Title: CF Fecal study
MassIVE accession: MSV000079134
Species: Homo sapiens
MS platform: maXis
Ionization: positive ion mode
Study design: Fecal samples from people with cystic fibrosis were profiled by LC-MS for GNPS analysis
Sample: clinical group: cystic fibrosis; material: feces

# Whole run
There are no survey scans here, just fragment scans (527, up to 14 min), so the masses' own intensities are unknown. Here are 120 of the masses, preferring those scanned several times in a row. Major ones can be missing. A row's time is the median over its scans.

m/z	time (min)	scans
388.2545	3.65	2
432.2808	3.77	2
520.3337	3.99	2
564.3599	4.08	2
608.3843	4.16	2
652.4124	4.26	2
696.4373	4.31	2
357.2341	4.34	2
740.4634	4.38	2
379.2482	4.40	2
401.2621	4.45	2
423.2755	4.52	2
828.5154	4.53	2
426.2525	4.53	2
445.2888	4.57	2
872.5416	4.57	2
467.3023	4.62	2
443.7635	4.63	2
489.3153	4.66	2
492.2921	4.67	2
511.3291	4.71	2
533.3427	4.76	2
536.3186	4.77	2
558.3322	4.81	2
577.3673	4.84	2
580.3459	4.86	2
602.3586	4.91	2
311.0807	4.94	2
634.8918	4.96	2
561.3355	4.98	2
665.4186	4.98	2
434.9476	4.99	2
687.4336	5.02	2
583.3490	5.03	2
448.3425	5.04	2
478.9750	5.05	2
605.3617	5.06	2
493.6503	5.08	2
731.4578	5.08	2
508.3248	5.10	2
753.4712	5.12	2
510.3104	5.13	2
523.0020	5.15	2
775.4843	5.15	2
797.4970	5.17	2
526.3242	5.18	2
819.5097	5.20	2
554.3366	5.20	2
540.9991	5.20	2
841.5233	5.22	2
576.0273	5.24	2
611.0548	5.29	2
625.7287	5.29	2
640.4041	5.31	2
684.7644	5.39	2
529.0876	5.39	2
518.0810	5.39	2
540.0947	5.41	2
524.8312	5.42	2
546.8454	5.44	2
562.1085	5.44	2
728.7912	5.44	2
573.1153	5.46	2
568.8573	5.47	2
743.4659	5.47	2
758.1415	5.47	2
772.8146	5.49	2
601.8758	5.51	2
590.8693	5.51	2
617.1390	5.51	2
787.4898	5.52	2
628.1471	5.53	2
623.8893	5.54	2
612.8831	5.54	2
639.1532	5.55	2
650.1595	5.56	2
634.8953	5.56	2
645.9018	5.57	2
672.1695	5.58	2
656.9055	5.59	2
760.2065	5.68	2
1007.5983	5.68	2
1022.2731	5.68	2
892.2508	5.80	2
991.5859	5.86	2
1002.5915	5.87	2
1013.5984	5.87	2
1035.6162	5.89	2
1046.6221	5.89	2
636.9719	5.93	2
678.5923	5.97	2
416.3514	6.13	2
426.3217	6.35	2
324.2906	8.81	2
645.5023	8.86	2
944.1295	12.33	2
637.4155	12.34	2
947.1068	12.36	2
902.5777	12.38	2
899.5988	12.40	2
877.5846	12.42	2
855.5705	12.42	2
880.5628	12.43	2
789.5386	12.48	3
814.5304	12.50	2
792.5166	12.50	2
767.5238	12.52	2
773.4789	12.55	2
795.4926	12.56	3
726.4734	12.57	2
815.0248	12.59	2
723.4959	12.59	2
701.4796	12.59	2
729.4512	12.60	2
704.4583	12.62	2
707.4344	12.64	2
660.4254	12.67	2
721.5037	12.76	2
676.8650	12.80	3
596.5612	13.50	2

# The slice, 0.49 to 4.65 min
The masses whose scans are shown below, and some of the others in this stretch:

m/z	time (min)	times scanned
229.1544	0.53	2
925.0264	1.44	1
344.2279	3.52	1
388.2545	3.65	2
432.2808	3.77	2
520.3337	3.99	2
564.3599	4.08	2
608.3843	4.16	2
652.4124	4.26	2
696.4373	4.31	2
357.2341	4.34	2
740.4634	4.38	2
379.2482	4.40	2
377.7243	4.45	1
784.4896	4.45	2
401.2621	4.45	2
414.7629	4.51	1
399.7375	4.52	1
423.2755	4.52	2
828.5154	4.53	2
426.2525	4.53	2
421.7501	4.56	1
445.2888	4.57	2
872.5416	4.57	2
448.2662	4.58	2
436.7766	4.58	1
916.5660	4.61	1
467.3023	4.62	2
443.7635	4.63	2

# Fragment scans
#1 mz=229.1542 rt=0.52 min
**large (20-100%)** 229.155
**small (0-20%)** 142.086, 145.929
C11H21N2O3+; most likely C11H20N2O3 as [M+H]+. No structure assigned. A better scan would help confirm this.
Assigned peaks: 229.155: C11H21N2O3+ (precursor) | 142.086: C7H12NO2+ loss of C4H9NO

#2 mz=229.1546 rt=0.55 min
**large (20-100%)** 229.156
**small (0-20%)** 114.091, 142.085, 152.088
C11H21N2O3+; most likely C11H20N2O3 as [M+H]+. No structure assigned.
Assigned peaks: 229.156: C11H21N2O3+ (precursor) | 142.085: C7H12NO2+ loss of C4H9NO | 114.091: C6H12NO+

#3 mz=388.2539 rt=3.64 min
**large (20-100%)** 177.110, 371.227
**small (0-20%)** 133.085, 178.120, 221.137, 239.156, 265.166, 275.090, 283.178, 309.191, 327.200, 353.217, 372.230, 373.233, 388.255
Likely Octaethylene glycol, OCCOCCOCCOCCOCCOCCOCCOCCO (C16H34O9, [M+NH4]+). Likely class: Organooxygen compounds.
Candidates for C16H34O9 [M+NH4]+, with the chance of each: Octaethylene glycol, OCCOCCOCCOCCOCCOCCOCCOCCO, p=0.89 | other, p=0.11
Assigned peaks: 388.255: C16H38NO9+ (precursor) | 371.227: C16H35O9+ loss of NH3 | 327.200: C14H31O8+ from *OCCOCCOCCOCCOCCOCCOCCO

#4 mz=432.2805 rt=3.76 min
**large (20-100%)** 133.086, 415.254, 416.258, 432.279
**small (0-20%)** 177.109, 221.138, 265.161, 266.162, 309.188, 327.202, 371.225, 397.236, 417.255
Likely Nonaethylene glycol, OCCOCCOCCOCCOCCOCCOCCOCCOCCO (C18H38O10, [M+NH4]+). Likely class: Organooxygen compounds.
Candidates for C18H38O10 [M+NH4]+, with the chance of each: Nonaethylene glycol, OCCOCCOCCOCCOCCOCCOCCOCCOCCO, p=0.85 | other, p=0.15
Assigned peaks: 432.279: C18H42NO10+ (precursor) | 415.254: C18H39O10+ loss of NH3 | 371.225: C16H35O9+ from *OCCOCCOCCOCCOCCOCCOCCOCCO | 327.202: C14H31O8+ from *OCCOCCOCCOCCOCCOCCOCCO

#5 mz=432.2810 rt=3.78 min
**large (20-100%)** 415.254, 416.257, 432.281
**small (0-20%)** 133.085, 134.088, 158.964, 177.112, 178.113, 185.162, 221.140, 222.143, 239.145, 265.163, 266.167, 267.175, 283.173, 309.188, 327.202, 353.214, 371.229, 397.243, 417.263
Likely Nonaethylene glycol, OCCOCCOCCOCCOCCOCCOCCOCCOCCO (C18H38O10, [M+NH4]+). Likely class: Organooxygen compounds.
Candidates for C18H38O10 [M+NH4]+, with the chance of each: Nonaethylene glycol, OCCOCCOCCOCCOCCOCCOCCOCCOCCO, p=0.86 | other, p=0.14
Assigned peaks: 432.281: C18H42NO10+ (precursor) | 415.254: C18H39O10+ loss of NH3

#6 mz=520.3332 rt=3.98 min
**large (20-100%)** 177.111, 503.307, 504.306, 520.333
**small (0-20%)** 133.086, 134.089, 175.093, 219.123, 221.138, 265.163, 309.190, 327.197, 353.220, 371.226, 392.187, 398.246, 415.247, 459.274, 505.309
Likely undecaethylene glycol, OCCOCCOCCOCCOCCOCCOCCOCCOCCOCCOCCO (C22H46O12, [M+NH4]+). Likely class: Organooxygen compounds.
Candidates for C22H46O12 [M+NH4]+, with the chance of each: undecaethylene glycol, OCCOCCOCCOCCOCCOCCOCCOCCOCCOCCOCCO, p=0.84 | other, p=0.16
Assigned peaks: 520.333: C22H50NO12+ (precursor) | 503.307: C22H47O12+ loss of NH3 | 219.123: C10H19O5+

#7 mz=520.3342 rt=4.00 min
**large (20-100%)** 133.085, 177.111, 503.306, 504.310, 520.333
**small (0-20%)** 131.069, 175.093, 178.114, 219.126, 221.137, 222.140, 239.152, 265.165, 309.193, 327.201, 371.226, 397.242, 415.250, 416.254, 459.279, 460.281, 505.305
Likely undecaethylene glycol, OCCOCCOCCOCCOCCOCCOCCOCCOCCOCCOCCO (C22H46O12, [M+NH4]+). Likely class: Organooxygen compounds.
Candidates for C22H46O12 [M+NH4]+, with the chance of each: undecaethylene glycol, OCCOCCOCCOCCOCCOCCOCCOCCOCCOCCOCCO, p=0.84 | other, p=0.16
Assigned peaks: 520.333: C22H50NO12+ (precursor) | 503.306: C22H47O12+ loss of NH3 | 459.279: C20H43O11+ from *OCCOCCOCCOCCOCCOCCOCCOCCOCCOCCO

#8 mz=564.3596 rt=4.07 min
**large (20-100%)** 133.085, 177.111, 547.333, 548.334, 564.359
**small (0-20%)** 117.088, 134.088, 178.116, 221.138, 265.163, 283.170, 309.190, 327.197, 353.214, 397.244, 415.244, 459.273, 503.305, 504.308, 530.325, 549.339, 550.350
Likely dodecaethylene glycol, OCCOCCOCCOCCOCCOCCOCCOCCOCCOCCOCCOCCO (C24H50O13, [M+NH4]+). Likely class: Organooxygen compounds.
Candidates for C24H50O13 [M+NH4]+, with the chance of each: dodecaethylene glycol, OCCOCCOCCOCCOCCOCCOCCOCCOCCOCCOCCOCCO, p=0.80 | other, p=0.20
Assigned peaks: 564.359: C24H54NO13+ (precursor) | 547.333: C24H51O13+ loss of NH3 | 283.170: C19H23O2+

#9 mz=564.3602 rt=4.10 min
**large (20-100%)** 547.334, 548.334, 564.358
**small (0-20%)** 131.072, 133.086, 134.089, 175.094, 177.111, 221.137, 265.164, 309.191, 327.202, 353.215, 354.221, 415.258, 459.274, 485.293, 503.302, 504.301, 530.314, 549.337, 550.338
Likely dodecaethylene glycol, OCCOCCOCCOCCOCCOCCOCCOCCOCCOCCOCCOCCO (C24H50O13, [M+NH4]+). Likely class: Organooxygen compounds.
Candidates for C24H50O13 [M+NH4]+, with the chance of each: dodecaethylene glycol, OCCOCCOCCOCCOCCOCCOCCOCCOCCOCCOCCOCCO, p=0.81 | other, p=0.19
Assigned peaks: 564.358: C24H54NO13+ (precursor) | 547.334: C24H51O13+ loss of NH3

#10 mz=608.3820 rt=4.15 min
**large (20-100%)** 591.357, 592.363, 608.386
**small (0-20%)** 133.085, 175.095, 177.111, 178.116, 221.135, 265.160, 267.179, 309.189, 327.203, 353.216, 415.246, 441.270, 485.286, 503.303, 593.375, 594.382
Likely HO-PEG13-OH, OCCOCCOCCOCCOCCOCCOCCOCCOCCOCCOCCOCCOCCO (C26H54O14, [M+NH4]+).
Candidates for C26H54O14 [M+NH4]+, with the chance of each: HO-PEG13-OH, OCCOCCOCCOCCOCCOCCOCCOCCOCCOCCOCCOCCOCCO, p=0.73 | other, p=0.27
Assigned peaks: 608.386: C26H58NO14+ (precursor) | 591.357: C26H55O14+ loss of NH3 | 503.303: C22H47O12+ from *OCCOCCOCCOCCOCCOCCOCCOCCOCCOCCOCCO

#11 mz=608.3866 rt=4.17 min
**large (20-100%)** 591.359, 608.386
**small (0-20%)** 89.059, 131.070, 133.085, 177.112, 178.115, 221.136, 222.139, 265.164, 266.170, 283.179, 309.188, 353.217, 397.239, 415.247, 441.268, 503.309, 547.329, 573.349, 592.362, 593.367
Likely HO-PEG13-OH, OCCOCCOCCOCCOCCOCCOCCOCCOCCOCCOCCOCCOCCO (C26H54O14, [M+NH4]+).
Candidates for C26H54O14 [M+NH4]+, with the chance of each: HO-PEG13-OH, OCCOCCOCCOCCOCCOCCOCCOCCOCCOCCOCCOCCOCCO, p=0.74 | other, p=0.26
Assigned peaks: 608.386: C26H58NO14+ (precursor) | 591.359: C26H55O14+ loss of NH3

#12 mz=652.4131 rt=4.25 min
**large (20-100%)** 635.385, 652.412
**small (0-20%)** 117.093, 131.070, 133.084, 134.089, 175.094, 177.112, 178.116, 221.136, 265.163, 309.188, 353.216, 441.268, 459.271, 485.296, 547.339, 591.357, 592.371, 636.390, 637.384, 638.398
Tentative composition C28H62NO15+. The call may need more than this one scan.
Candidates for C28H58O15 [M+NH4]+, with the chance of each: HO-PEG14-OH, OCCOCCOCCOCCOCCOCCOCCOCCOCCOCCOCCOCCOCCOCCO, p=0.42 | other, p=0.58
Assigned peaks: 652.412: C28H62NO15+ (precursor) | 635.385: C28H59O15+ loss of NH3

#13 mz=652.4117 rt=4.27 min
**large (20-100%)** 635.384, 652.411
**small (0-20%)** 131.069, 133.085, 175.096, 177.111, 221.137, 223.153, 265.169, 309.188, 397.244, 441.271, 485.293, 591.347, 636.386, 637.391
Likely HO-PEG14-OH, OCCOCCOCCOCCOCCOCCOCCOCCOCCOCCOCCOCCOCCOCCO (C28H58O15, [M+NH4]+). Likely class: Organooxygen compounds.
Candidates for C28H58O15 [M+NH4]+, with the chance of each: HO-PEG14-OH, OCCOCCOCCOCCOCCOCCOCCOCCOCCOCCOCCOCCOCCOCCO, p=0.81 | other, p=0.19
Assigned peaks: 652.411: C28H62NO15+ (precursor) | 635.384: C28H59O15+ loss of NH3

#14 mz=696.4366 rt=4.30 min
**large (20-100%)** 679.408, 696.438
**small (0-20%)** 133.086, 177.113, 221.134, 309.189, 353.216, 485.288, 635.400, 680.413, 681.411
[M+NH4]+ of C30H62O16; best candidate, uncertain: HO-PEG15-OH, OCCOCCOCCOCCOCCOCCOCCOCCOCCOCCOCCOCCOCCOCCOCCO. Likely class: Organooxygen compounds.
Candidates for C30H62O16 [M+NH4]+, with the chance of each: HO-PEG15-OH, OCCOCCOCCOCCOCCOCCOCCOCCOCCOCCOCCOCCOCCOCCOCCO, p=0.60 | CCOC(O)COCCOCCOCCOCCOCCOCCOCCOCCOCCOCCOCCOCCOCCO, p=0.03 | other, p=0.37
Assigned peaks: 696.438: C30H66NO16+ (precursor) | 679.408: C30H63O16+ loss of NH3 | 353.216: C16H33O8+

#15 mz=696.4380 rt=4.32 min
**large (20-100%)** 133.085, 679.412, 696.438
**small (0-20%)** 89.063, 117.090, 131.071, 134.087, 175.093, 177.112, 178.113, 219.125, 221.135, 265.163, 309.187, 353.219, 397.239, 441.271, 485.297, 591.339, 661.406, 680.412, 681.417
[M+NH4]+ of C30H62O16; best candidate, uncertain: HO-PEG15-OH, OCCOCCOCCOCCOCCOCCOCCOCCOCCOCCOCCOCCOCCOCCOCCO. Likely class: Organooxygen compounds. A better scan would help confirm this.
Candidates for C30H62O16 [M+NH4]+, with the chance of each: HO-PEG15-OH, OCCOCCOCCOCCOCCOCCOCCOCCOCCOCCOCCOCCOCCOCCOCCO, p=0.56 | CCOC(O)COCCOCCOCCOCCOCCOCCOCCOCCOCCOCCOCCOCCOCCO, p=0.03 | other, p=0.41
Assigned peaks: 696.438: C30H66NO16+ (precursor) | 679.412: C30H63O16+ loss of NH3 | 117.090: C6H13O2+

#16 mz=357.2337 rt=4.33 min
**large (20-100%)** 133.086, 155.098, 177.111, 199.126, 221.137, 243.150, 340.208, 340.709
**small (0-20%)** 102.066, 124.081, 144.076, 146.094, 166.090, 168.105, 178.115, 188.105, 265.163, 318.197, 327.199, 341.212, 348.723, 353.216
Neutral losses: NH3 to 340.208. By mass alone: 144.076 C5H10N3O2+.

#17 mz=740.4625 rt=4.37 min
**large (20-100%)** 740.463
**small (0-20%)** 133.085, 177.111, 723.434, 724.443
[M+NH4]+ of C32H66O17; best candidate, uncertain: HO-PEG16-OH, OCCOCCOCCOCCOCCOCCOCCOCCOCCOCCOCCOCCOCCOCCOCCOCCO. Likely class: Organooxygen compounds.
Candidates for C32H66O17 [M+NH4]+, with the chance of each: HO-PEG16-OH, OCCOCCOCCOCCOCCOCCOCCOCCOCCOCCOCCOCCOCCOCCOCCOCCO, p=0.54 | other, p=0.46
Assigned peaks: 740.463: C32H70NO17+ (precursor) | 723.434: C32H67O17+ loss of NH3

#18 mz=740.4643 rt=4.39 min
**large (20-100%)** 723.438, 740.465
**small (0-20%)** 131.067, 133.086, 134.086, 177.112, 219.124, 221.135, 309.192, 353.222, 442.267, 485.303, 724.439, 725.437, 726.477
Tentative composition C32H70NO17+. The call may need more than this one scan.
Candidates for C32H66O17 [M+NH4]+, with the chance of each: HO-PEG16-OH, OCCOCCOCCOCCOCCOCCOCCOCCOCCOCCOCCOCCOCCOCCOCCOCCO, p=0.29 | other, p=0.71
Assigned peaks: 740.465: C32H70NO17+ (precursor) | 723.438: C32H67O17+ loss of NH3 | 219.124: C10H19O5+

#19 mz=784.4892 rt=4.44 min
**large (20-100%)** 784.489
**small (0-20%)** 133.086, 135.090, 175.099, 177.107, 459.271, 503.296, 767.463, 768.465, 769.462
[M+NH4]+ of C34H70O18; best candidate, uncertain: HO-PEG17-OH, OCCOCCOCCOCCOCCOCCOCCOCCOCCOCCOCCOCCOCCOCCOCCOCCOCCO. Likely class: Organooxygen compounds.
Candidates for C34H70O18 [M+NH4]+, with the chance of each: HO-PEG17-OH, OCCOCCOCCOCCOCCOCCOCCOCCOCCOCCOCCOCCOCCOCCOCCOCCOCCO, p=0.51 | other, p=0.49
Assigned peaks: 784.489: C34H74NO18+ (precursor) | 767.463: C34H71O18+ loss of NH3 | 175.099: C11H13NO+•

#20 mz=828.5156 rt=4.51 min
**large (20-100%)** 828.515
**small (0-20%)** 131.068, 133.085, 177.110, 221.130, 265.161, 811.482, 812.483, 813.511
Tentative composition C36H78NO19+. The call may need more than this one scan.

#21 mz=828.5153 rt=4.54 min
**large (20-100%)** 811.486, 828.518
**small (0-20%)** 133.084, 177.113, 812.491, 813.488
Tentative composition C36H78NO19+. The call may need more than this one scan.

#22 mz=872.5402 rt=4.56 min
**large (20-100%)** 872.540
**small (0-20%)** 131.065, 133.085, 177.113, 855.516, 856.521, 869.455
Tentative composition C38H82NO20+. A better scan would help confirm this.

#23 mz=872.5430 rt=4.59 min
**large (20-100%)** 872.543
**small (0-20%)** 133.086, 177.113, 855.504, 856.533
Likely OCCOCCOCCOCCOCCOCCOCCOCCOCCOCCOCCOCCOCCOCCOCCOCCOCCOCCOCCO (C38H78O20, [M+NH4]+).
Candidates for C38H78O20 [M+NH4]+, with the chance of each: OCCOCCOCCOCCOCCOCCOCCOCCOCCOCCOCCOCCOCCOCCOCCOCCOCCOCCOCCO, p=0.78 | other, p=0.22

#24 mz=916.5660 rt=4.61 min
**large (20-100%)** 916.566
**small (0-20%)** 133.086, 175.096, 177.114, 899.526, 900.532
Tentative composition C40H86NO21+.
Assigned peaks: 916.566: C40H86NO21+ (precursor) | 900.532: C39H82NO21+ loss of CH4 | 175.096: C8H15O4+

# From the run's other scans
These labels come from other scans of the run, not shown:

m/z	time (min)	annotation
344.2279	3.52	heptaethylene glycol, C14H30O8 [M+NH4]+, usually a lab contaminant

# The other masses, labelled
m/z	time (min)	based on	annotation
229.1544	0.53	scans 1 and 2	probably C11H20N2O3 [M+H]+
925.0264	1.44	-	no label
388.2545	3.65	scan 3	likely Octaethylene glycol, C16H34O9 [M+NH4]+, usually a lab contaminant
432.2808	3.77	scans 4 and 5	likely Nonaethylene glycol, C18H38O10 [M+NH4]+, usually a lab contaminant
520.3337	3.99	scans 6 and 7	likely undecaethylene glycol, C22H46O12 [M+NH4]+, usually a lab contaminant
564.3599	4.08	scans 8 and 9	likely dodecaethylene glycol, C24H50O13 [M+NH4]+, usually a lab contaminant
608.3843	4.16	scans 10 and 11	likely HO-PEG13-OH, C26H54O14 [M+NH4]+, usually a lab contaminant
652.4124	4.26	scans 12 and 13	likely HO-PEG14-OH, C28H58O15 [M+NH4]+, usually a lab contaminant
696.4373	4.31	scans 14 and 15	tentatively HO-PEG15-OH, C30H62O16 [M+NH4]+, usually a lab contaminant
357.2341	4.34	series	probably an ethoxylated polymer, in a series 44.026 Da apart in neutral mass
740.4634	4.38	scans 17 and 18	tentatively HO-PEG16-OH, C32H66O17 [M+NH4]+, usually a lab contaminant
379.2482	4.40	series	probably an ethoxylated polymer, in a series 44.026 Da apart in neutral mass
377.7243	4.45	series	probably an ethoxylated polymer, in a series 44.026 Da apart in neutral mass
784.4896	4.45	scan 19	tentatively HO-PEG17-OH, C34H70O18 [M+NH4]+, usually a lab contaminant
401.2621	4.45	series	probably an ethoxylated polymer, in a series 44.026 Da apart in neutral mass
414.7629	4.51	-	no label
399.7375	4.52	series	probably an ethoxylated polymer, in a series 44.026 Da apart in neutral mass
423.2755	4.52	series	probably an ethoxylated polymer, in a series 44.026 Da apart in neutral mass
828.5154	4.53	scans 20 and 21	tentatively C36H78NO19+, in a PEG-type series, so probably a contaminant
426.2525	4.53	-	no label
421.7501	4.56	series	probably an ethoxylated polymer, in a series 44.026 Da apart in neutral mass
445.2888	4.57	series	probably an ethoxylated polymer, in a series 44.026 Da apart in neutral mass
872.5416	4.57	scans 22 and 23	likely OCCOCCOCCOCCOCCOCCOCCOCCOCCOCCOCCOCCOCCOCCOCCOCCOCCOCCOCCO, C38H78O20 [M+NH4]+, usually a lab contaminant
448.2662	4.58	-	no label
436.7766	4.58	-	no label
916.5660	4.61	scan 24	tentatively C40H86NO21+, in a PEG-type series, so probably a contaminant
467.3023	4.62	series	probably an ethoxylated polymer, in a series 44.026 Da apart in neutral mass
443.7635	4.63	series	probably an ethoxylated polymer, in a series 44.026 Da apart in neutral mass